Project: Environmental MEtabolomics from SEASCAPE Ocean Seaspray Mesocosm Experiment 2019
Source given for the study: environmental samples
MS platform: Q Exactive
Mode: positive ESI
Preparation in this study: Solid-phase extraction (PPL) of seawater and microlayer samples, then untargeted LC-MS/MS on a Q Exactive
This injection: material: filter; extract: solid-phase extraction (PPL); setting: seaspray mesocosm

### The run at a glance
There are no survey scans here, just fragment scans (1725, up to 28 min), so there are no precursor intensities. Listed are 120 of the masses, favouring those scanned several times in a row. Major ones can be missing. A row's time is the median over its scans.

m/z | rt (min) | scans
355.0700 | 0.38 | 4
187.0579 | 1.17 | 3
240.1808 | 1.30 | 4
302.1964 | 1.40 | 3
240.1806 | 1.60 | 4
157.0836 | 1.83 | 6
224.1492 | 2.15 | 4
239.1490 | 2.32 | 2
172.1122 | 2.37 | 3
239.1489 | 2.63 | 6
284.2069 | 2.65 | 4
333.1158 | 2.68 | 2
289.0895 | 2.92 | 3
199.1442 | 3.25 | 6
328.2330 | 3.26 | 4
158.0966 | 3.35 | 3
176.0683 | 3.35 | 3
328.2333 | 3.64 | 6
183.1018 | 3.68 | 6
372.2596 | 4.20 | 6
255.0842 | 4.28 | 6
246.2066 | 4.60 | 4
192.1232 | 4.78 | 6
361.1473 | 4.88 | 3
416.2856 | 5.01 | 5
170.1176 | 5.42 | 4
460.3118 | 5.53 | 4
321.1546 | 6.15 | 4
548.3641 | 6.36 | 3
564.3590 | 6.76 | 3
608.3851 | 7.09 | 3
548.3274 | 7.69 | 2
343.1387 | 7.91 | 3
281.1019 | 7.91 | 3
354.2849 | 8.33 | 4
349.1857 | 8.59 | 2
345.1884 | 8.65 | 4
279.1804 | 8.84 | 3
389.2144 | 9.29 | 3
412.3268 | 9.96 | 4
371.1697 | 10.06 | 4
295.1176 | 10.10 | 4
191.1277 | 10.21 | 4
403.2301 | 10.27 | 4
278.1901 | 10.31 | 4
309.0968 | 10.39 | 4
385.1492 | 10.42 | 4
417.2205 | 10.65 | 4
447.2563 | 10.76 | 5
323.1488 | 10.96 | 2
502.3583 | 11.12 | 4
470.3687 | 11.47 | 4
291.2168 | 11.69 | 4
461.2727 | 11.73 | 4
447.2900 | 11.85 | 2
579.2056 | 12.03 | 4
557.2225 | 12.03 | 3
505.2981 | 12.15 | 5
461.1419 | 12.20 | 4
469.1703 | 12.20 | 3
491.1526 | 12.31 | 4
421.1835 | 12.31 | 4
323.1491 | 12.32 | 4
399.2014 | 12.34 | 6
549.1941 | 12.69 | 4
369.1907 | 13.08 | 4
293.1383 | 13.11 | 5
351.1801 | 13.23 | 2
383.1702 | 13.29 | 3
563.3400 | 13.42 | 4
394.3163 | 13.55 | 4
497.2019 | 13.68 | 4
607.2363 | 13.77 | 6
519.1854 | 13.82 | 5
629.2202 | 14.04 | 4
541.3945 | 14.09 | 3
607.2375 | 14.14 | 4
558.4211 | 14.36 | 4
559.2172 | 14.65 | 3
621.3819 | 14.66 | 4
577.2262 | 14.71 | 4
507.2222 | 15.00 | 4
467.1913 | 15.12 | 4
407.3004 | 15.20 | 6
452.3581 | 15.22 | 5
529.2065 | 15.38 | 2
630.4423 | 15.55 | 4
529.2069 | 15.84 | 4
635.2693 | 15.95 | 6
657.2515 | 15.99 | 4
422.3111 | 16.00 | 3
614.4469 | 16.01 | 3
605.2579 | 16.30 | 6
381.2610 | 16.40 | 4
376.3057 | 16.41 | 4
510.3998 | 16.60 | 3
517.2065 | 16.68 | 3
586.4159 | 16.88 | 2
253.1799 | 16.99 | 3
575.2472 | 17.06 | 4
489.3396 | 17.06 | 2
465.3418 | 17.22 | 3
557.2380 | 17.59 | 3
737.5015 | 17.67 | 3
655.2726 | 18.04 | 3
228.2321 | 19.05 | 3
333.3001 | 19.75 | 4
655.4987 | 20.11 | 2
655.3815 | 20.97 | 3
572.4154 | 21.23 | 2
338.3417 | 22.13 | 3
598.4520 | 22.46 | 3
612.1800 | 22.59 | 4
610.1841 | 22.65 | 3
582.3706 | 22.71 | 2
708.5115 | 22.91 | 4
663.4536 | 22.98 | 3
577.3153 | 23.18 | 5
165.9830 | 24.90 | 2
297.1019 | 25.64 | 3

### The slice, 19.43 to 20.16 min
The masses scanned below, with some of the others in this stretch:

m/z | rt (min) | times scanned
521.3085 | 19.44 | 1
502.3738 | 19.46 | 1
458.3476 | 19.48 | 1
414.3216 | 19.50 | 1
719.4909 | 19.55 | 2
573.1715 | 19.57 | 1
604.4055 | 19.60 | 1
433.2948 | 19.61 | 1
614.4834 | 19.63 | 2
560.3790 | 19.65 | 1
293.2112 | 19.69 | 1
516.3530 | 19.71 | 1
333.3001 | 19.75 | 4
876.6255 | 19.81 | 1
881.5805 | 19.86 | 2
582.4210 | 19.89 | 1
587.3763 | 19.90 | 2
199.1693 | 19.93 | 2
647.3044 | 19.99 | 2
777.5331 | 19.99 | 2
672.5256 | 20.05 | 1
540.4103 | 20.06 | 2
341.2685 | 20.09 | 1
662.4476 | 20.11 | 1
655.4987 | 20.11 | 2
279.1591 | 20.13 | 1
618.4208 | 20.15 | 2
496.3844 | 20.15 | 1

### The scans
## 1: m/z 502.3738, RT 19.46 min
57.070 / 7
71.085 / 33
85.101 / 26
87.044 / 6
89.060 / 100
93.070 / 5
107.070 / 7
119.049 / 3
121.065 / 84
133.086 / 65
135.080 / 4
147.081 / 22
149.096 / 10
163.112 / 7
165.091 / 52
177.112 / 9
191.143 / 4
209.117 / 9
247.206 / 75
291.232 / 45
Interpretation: Ion C27H52NO7+, likely [M+NH4]+ of C27H48O7; structure open. Likely class: Benzene and substituted derivatives.
Peak assignments: 247.206 C17H27O+; 209.117 C12H17O3+; 165.091 C10H13O2+; 163.112 C11H15O+; 149.096 C10H13O+; 147.081 C10H11O+; 121.065 C8H9O+; 107.070 C4H11O3+; 93.070 C7H9+; 87.044 C4H7O2+; 85.101 C6H13+; 71.085 C5H11+; 57.070 C4H9+
Ranked candidates for C27H48O7 [M+NH4]+: CCCCCCC(C)(C)c1ccc(OCCOCCOCCOCCOCCOCCO)cc1, p=0.21; CCCCCCCCCc1ccc(OCCOCCOCCOCCOCCOCCO)cc1, p=0.14; not listed, p=0.65

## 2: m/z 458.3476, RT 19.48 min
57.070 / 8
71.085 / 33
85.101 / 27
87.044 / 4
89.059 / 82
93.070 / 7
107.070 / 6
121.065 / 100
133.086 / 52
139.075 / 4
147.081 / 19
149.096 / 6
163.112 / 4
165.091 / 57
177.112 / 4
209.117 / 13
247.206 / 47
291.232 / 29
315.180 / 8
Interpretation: [M+NH4]+ of C25H44O6; a weak lead is CCCCCCCCCc1ccc(OCCOCCOCCOCCOCCO)cc1 or something close to it. Likely class: Benzene and substituted derivatives.
Peak assignments: 315.180 C16H27O6+; 247.206 C17H27O+; 209.117 C12H17O3+; 165.091 C10H13O2+; 149.096 C10H13O+; 147.081 C10H11O+; 139.075 C8H11O2+; 121.065 C8H9O+; 107.070 C4H11O3+; 93.070 C7H9+; 85.101 C6H13+; 71.085 C5H11+; 57.070 C4H9+
Ranked candidates for C25H44O6 [M+NH4]+: CCCCCCCCCc1ccc(OCCOCCOCCOCCOCCO)cc1, p=0.17; CCCCCCC(C)(C)c1ccc(OCCOCCOCCOCCOCCO)cc1, p=0.13; not listed, p=0.70

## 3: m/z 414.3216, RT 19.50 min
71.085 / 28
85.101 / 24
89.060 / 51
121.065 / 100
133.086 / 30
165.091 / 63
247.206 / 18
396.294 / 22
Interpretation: [M+NH4]+ of C23H40O5; a weak lead is nonoxynol 4, CCCCCCCCCc1ccc(OCCOCCOCCOCCO)cc1 or something close to it.
Peak assignments: 165.091 C10H13O2+; 121.065 C8H9O+; 85.101 C6H13+; 71.085 C5H11+

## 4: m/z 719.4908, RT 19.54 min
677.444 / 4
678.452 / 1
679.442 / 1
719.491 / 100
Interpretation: Tentative composition C36H72NaO12+. Another ion of the same compound would help confirm this.
Peak assignments: 719.491 precursor; 677.444 C33H66NaO12+

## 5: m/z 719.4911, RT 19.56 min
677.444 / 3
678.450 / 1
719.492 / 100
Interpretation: Tentative composition C36H72NaO12+. Another ion of the same compound would help confirm this.
Peak assignments: 719.492 precursor; 677.444 C33H66NaO12+

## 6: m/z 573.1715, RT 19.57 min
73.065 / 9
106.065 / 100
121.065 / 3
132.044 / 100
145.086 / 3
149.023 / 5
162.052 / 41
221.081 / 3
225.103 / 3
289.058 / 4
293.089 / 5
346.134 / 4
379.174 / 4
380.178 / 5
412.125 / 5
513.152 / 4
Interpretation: [M+H]+ of C29H22F6N4O2; best candidate, uncertain: O=C(Nc1ccc(Cc2ccc(NC(=O)Nc3ccccc3C(F)(F)F)cc2)cc1)Nc1ccccc1C(F)(F)F. Likely class: Benzene and substituted derivatives.
Peak assignments: 412.125 C20H16F6N3+; 346.134 C16H17F5N3+; 293.089 C18H11F2N2+; 162.052 C7H7F3N+; 132.044 C8H6NO+; 106.065 C7H8N+; 73.065 C4H9O+
Ranked candidates for C29H22F6N4O2 [M+H]+: O=C(Nc1ccc(Cc2ccc(NC(=O)Nc3ccccc3C(F)(F)F)cc2)cc1)Nc1ccccc1C(F)(F)F, p=0.55; O=C(Nc1ccc(Cc2ccc(NC(=O)Nc3cccc(C(F)(F)F)c3)cc2)cc1)Nc1cccc(C(F)(F)F)c1, p=0.11; not listed, p=0.34

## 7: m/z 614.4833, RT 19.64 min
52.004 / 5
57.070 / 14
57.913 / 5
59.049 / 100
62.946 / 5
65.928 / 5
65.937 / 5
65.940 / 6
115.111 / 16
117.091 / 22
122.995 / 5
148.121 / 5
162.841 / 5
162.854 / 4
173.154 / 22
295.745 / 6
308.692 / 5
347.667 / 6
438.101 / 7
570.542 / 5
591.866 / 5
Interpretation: [M+NH4]+ of C31H64O10; a weak lead is CCCCCCCCCCCCCOCCOCCOCCOCCOCCOCCOCCOCCOCCO or something close to it. Likely class: Organooxygen compounds. A better scan would help confirm this.
Peak assignments: 173.154 C10H21O2+; 117.091 C6H13O2+; 115.111 C7H15O+; 59.049 C3H7O+; 57.070 C4H9+
Ranked candidates for C31H64O10 [M+NH4]+: CCCCCCCCCCCCCOCCOCCOCCOCCOCCOCCOCCOCCOCCO, p=0.08; CCCCCCCCCCOCC(C)OCC(C)OCC(C)OCCOCCOCCOCCOCCOCCO, p=0.06; CCCCCCCOCC(C)OCC(C)OCC(C)OCC(C)OCC(C)OCC(C)OCCOCCOCCO (in silico), p=0.05; not listed, p=0.81

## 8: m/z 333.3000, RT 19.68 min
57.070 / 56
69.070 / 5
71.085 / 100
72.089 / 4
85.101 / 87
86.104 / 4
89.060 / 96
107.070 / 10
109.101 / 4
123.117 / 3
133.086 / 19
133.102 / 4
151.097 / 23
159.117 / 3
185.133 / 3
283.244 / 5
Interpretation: [M+H]+ of C19H40O4; a weak lead is 2-[2-(2-tridecoxyethoxy)ethoxy]ethanol, CCCCCCCCCCCCCOCCOCCOCCO or something close to it. Likely class: Organooxygen compounds.
Peak assignments: 151.097 C6H15O4+; 109.101 C8H13+; 107.070 C4H11O3+; 85.101 C6H13+; 71.085 C5H11+; 69.070 C5H9+; 57.070 C4H9+

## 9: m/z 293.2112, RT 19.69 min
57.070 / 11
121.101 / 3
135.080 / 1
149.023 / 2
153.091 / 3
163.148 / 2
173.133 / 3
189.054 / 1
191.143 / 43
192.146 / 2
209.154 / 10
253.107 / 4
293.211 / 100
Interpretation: Ion C18H29O3+, likely [M+H]+ of C18H28O3; structure open.
Peak assignments: 293.211 precursor; 209.154 C13H21O2+; 191.143 C13H19O+; 173.133 C13H17+; 163.148 C12H19+; 153.091 C9H13O2+; 121.101 C9H13+; 57.070 C4H9+

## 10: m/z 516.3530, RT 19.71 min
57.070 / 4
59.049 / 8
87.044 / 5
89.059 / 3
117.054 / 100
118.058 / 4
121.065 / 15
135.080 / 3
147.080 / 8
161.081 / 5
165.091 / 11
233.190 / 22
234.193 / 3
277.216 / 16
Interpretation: Ion C27H50NO8+, likely [M+NH4]+ of C27H46O8; structure open. Likely class: Benzene and substituted derivatives.
Peak assignments: 277.216 C18H29O2+; 233.190 C16H25O+; 165.091 C10H13O2+; 161.081 C7H13O4+; 147.080 C10H11O+; 121.065 C8H9O+; 117.054 C5H9O3+; 87.044 C4H7O2+; 59.049 C3H7O+; 57.070 C4H9+
Ranked candidates for C27H46O8 [M+NH4]+: COC(=O)COCCOCCOCCOCCOCCOc1ccc(C(C)(C)CC(C)(C)C)cc1 (in silico), p=0.23; not listed, p=0.77

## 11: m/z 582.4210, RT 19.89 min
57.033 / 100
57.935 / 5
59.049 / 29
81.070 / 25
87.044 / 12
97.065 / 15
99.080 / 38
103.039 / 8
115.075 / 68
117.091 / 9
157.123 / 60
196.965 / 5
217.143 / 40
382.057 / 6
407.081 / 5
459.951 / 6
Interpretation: Tentative composition C29H60NO10+.
Peak assignments: 217.143 C11H21O4+; 157.123 C9H17O2+; 117.091 C6H13O2+; 115.075 C6H11O2+; 103.039 C4H7O3+; 99.080 C6H11O+; 97.065 C6H9O+; 87.044 C4H7O2+; 81.070 C6H9+; 59.049 C3H7O+; 57.033 C3H5O+

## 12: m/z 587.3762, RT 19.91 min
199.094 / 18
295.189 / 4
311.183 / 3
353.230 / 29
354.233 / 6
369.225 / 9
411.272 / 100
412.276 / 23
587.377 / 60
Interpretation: Not annotated.

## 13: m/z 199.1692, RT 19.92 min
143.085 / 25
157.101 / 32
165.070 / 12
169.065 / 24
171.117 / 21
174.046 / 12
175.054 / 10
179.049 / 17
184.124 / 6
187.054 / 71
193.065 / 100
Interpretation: Tentative composition C12H23O2+. This spectrum alone may not be enough to confirm it.

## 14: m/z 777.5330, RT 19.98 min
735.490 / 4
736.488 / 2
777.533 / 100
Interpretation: Tentative composition C39H78NaO13+. Another ion of the same compound would help confirm this.

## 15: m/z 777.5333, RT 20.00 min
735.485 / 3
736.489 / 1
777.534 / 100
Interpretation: Ion C39H78NaO13+, likely [M+Na]+ of C39H78O13; structure open. Another ion of the same compound would help confirm this.
Peak assignments: 777.534 precursor; 735.485 C36H72NaO13+

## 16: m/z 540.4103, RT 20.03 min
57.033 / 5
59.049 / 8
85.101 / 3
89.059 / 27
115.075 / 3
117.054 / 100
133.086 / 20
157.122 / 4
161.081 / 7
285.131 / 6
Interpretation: [M+NH4]+ of C27H54O9; probably CCCCCCCCCCCCOCCOCCOCCOCCOCCOCCOCC(=O)OC or a near isomer. Likely class: Carboxylic acids and derivatives.
Peak assignments: 161.081 C7H13O4+; 157.122 C9H17O2+; 133.086 C6H13O3+; 117.054 C5H9O3+; 89.059 C4H9O2+; 59.049 C3H7O+; 57.033 C3H5O+

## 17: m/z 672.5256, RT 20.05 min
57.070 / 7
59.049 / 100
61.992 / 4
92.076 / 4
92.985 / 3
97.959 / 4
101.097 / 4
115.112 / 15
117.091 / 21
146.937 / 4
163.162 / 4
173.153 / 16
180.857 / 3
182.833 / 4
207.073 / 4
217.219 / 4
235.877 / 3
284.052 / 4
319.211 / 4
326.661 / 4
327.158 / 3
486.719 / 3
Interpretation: Ion C34H74NO11+, likely [M+NH4]+ of C34H70O11; structure open. Likely class: Organooxygen compounds.
Peak assignments: 173.153 C10H21O2+; 117.091 C6H13O2+; 115.112 C7H15O+; 59.049 C3H7O+; 57.070 C4H9+
Ranked candidates for C34H70O11 [M+NH4]+: CCCCOC(C)COC(C)COC(C)COC(C)COC(C)COC(C)COC(C)COC(C)COC(C)COC(C)CO, p=0.20; CCCCOCC(C)OCC(C)OCC(C)OCC(C)OCC(C)OCC(C)OCC(C)OCC(C)OCC(C)OCC(C)O (in silico), p=0.18; not listed, p=0.62

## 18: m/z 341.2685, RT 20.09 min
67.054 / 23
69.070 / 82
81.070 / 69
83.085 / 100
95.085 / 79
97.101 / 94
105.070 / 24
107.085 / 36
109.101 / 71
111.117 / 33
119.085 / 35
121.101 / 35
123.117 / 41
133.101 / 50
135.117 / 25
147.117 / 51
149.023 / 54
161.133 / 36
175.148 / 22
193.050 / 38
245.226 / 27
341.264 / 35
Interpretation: Composition C20H37O4+; not identified further. Likely class: Fatty Acyls.
Peak assignments: 341.264 precursor; 245.226 C18H29+; 175.148 C13H19+; 161.133 C12H17+; 147.117 C11H15+; 135.117 C10H15+; 133.101 C10H13+; 123.117 C9H15+; 121.101 C9H13+; 119.085 C9H11+; 111.117 C8H15+; 109.101 C8H13+; 107.085 C8H11+; 105.070 C8H9+; 97.101 C7H13+; 95.085 C7H11+; 83.085 C6H11+; 81.070 C6H9+; 69.070 C5H9+; 67.054 C5H7+

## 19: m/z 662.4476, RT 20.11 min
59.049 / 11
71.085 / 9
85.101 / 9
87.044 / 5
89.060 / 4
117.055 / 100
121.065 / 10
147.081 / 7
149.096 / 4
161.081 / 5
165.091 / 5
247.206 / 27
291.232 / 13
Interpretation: [M+NH4]+ of C34H60O11; a weak lead is CCCCCCCCCc1ccc(OCCOCCOCCOCCOCCOCCOCCOCCOCC(=O)OC)cc1 or something close to it.
Peak assignments: 291.232 C19H31O2+; 247.206 C17H27O+; 165.091 C10H13O2+; 161.081 C7H13O4+; 147.081 C10H11O+; 121.065 C8H9O+; 117.055 C5H9O3+; 87.044 C4H7O2+; 85.101 C6H13+; 71.085 C5H11+; 59.049 C3H7O+
Ranked candidates for C34H60O11 [M+NH4]+: CCCCCCCCCc1ccc(OCCOCCOCCOCCOCCOCCOCCOCCOCC(=O)OC)cc1, p=0.40; CCCCCCCCCc1ccc(OCCOCCOCCOCCOCCOCCOCCOCCOCCC(=O)O)cc1, p=0.05; CCC(C)(C)CC(C)(C)c1ccc(OCCOCCOCCOCCOCCOCCOCCOCCOCC(=O)OC)cc1 (in silico), p=0.03; not listed, p=0.52

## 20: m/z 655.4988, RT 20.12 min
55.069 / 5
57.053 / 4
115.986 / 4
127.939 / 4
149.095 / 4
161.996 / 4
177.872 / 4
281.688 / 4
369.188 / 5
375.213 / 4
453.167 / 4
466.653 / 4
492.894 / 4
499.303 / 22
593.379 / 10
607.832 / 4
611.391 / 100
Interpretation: Composition C34H71O11+; not identified further. A better scan would help confirm this. Much of the strong signal is not assigned to this ion.

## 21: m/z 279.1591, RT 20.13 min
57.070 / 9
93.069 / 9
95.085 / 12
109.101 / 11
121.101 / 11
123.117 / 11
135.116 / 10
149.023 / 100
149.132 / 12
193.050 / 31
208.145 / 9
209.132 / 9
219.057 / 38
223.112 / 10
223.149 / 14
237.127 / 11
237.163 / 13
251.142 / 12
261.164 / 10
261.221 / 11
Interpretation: [M+H]+ of C16H22O4; a weak lead is Dibutyl phthalate, CCCCOC(=O)c1ccccc1C(=O)OCCCC or something close to it. Likely class: Benzene and substituted derivatives.
Peak assignments: 193.050 C10H9O4+; 149.132 C11H17+; 149.023 C8H5O3+; 135.116 C10H15+; 123.117 C9H15+; 121.101 C9H13+; 109.101 C8H13+; 95.085 C7H11+; 93.069 C7H9+; 57.070 C4H9+
Ranked candidates for C16H22O4 [M+H]+: Dibutyl phthalate, CCCCOC(=O)c1ccccc1C(=O)OCCCC, p=0.21; Octyl hydrogen phthalate, CCCCCCCCOC(=O)c1ccccc1C(=O)O, p=0.04; not listed, p=0.75

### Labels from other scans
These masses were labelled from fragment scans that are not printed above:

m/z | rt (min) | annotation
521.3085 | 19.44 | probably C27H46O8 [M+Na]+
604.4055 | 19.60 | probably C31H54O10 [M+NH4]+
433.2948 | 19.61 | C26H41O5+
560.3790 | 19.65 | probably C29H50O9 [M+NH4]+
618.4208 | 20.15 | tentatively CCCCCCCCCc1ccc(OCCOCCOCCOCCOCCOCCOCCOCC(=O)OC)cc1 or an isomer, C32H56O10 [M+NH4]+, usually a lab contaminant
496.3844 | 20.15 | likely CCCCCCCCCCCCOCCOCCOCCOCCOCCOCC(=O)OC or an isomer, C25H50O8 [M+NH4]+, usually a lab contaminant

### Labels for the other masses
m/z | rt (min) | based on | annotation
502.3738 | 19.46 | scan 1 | probably C27H48O7 [M+NH4]+
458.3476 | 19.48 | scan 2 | tentatively CCCCCCCCCc1ccc(OCCOCCOCCOCCOCCO)cc1 or an isomer, C25H44O6 [M+NH4]+, usually a lab contaminant
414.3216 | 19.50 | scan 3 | tentatively nonoxynol 4 or an isomer, C23H40O5 [M+NH4]+, usually a lab contaminant
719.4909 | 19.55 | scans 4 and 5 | tentatively C36H72NaO12+
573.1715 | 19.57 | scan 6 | tentatively O=C(Nc1ccc(Cc2ccc(NC(=O)Nc3ccccc3C(F)(F)F)cc2)cc1)Nc1ccccc1C(F)(F)F, C29H22F6N4O2 [M+H]+
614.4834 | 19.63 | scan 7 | tentatively CCCCCCCCCCCCCOCCOCCOCCOCCOCCOCCOCCOCCOCCO or an isomer, C31H64O10 [M+NH4]+, usually a lab contaminant
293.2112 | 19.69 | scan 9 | probably C18H28O3 [M+H]+
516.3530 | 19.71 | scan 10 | probably C27H46O8 [M+NH4]+
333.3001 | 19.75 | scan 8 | tentatively 2-[2-(2-tridecoxyethoxy)ethoxy]ethanol or an isomer, C19H40O4 [M+H]+, usually a lab contaminant
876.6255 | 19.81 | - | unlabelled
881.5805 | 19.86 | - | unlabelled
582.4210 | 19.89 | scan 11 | tentatively C29H60NO10+
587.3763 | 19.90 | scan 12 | unlabelled
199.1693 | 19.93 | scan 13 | tentatively C12H23O2+
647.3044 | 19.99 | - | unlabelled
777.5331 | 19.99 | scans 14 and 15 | probably C39H78O13 [M+Na]+
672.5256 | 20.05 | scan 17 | probably C34H70O11 [M+NH4]+
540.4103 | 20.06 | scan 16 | likely CCCCCCCCCCCCOCCOCCOCCOCCOCCOCCOCC(=O)OC or an isomer, C27H54O9 [M+NH4]+, usually a lab contaminant
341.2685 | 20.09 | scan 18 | C20H37O4+
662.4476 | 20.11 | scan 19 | tentatively CCCCCCCCCc1ccc(OCCOCCOCCOCCOCCOCCOCCOCCOCC(=O)OC)cc1 or an isomer, C34H60O11 [M+NH4]+, usually a lab contaminant
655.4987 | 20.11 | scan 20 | probably C34H71O11+ (the spectrum may be mixed)
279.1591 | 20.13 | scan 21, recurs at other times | tentatively Dibutyl phthalate or an isomer, C16H22O4 [M+H]+, usually a lab contaminant (perhaps background, or a peak's tail)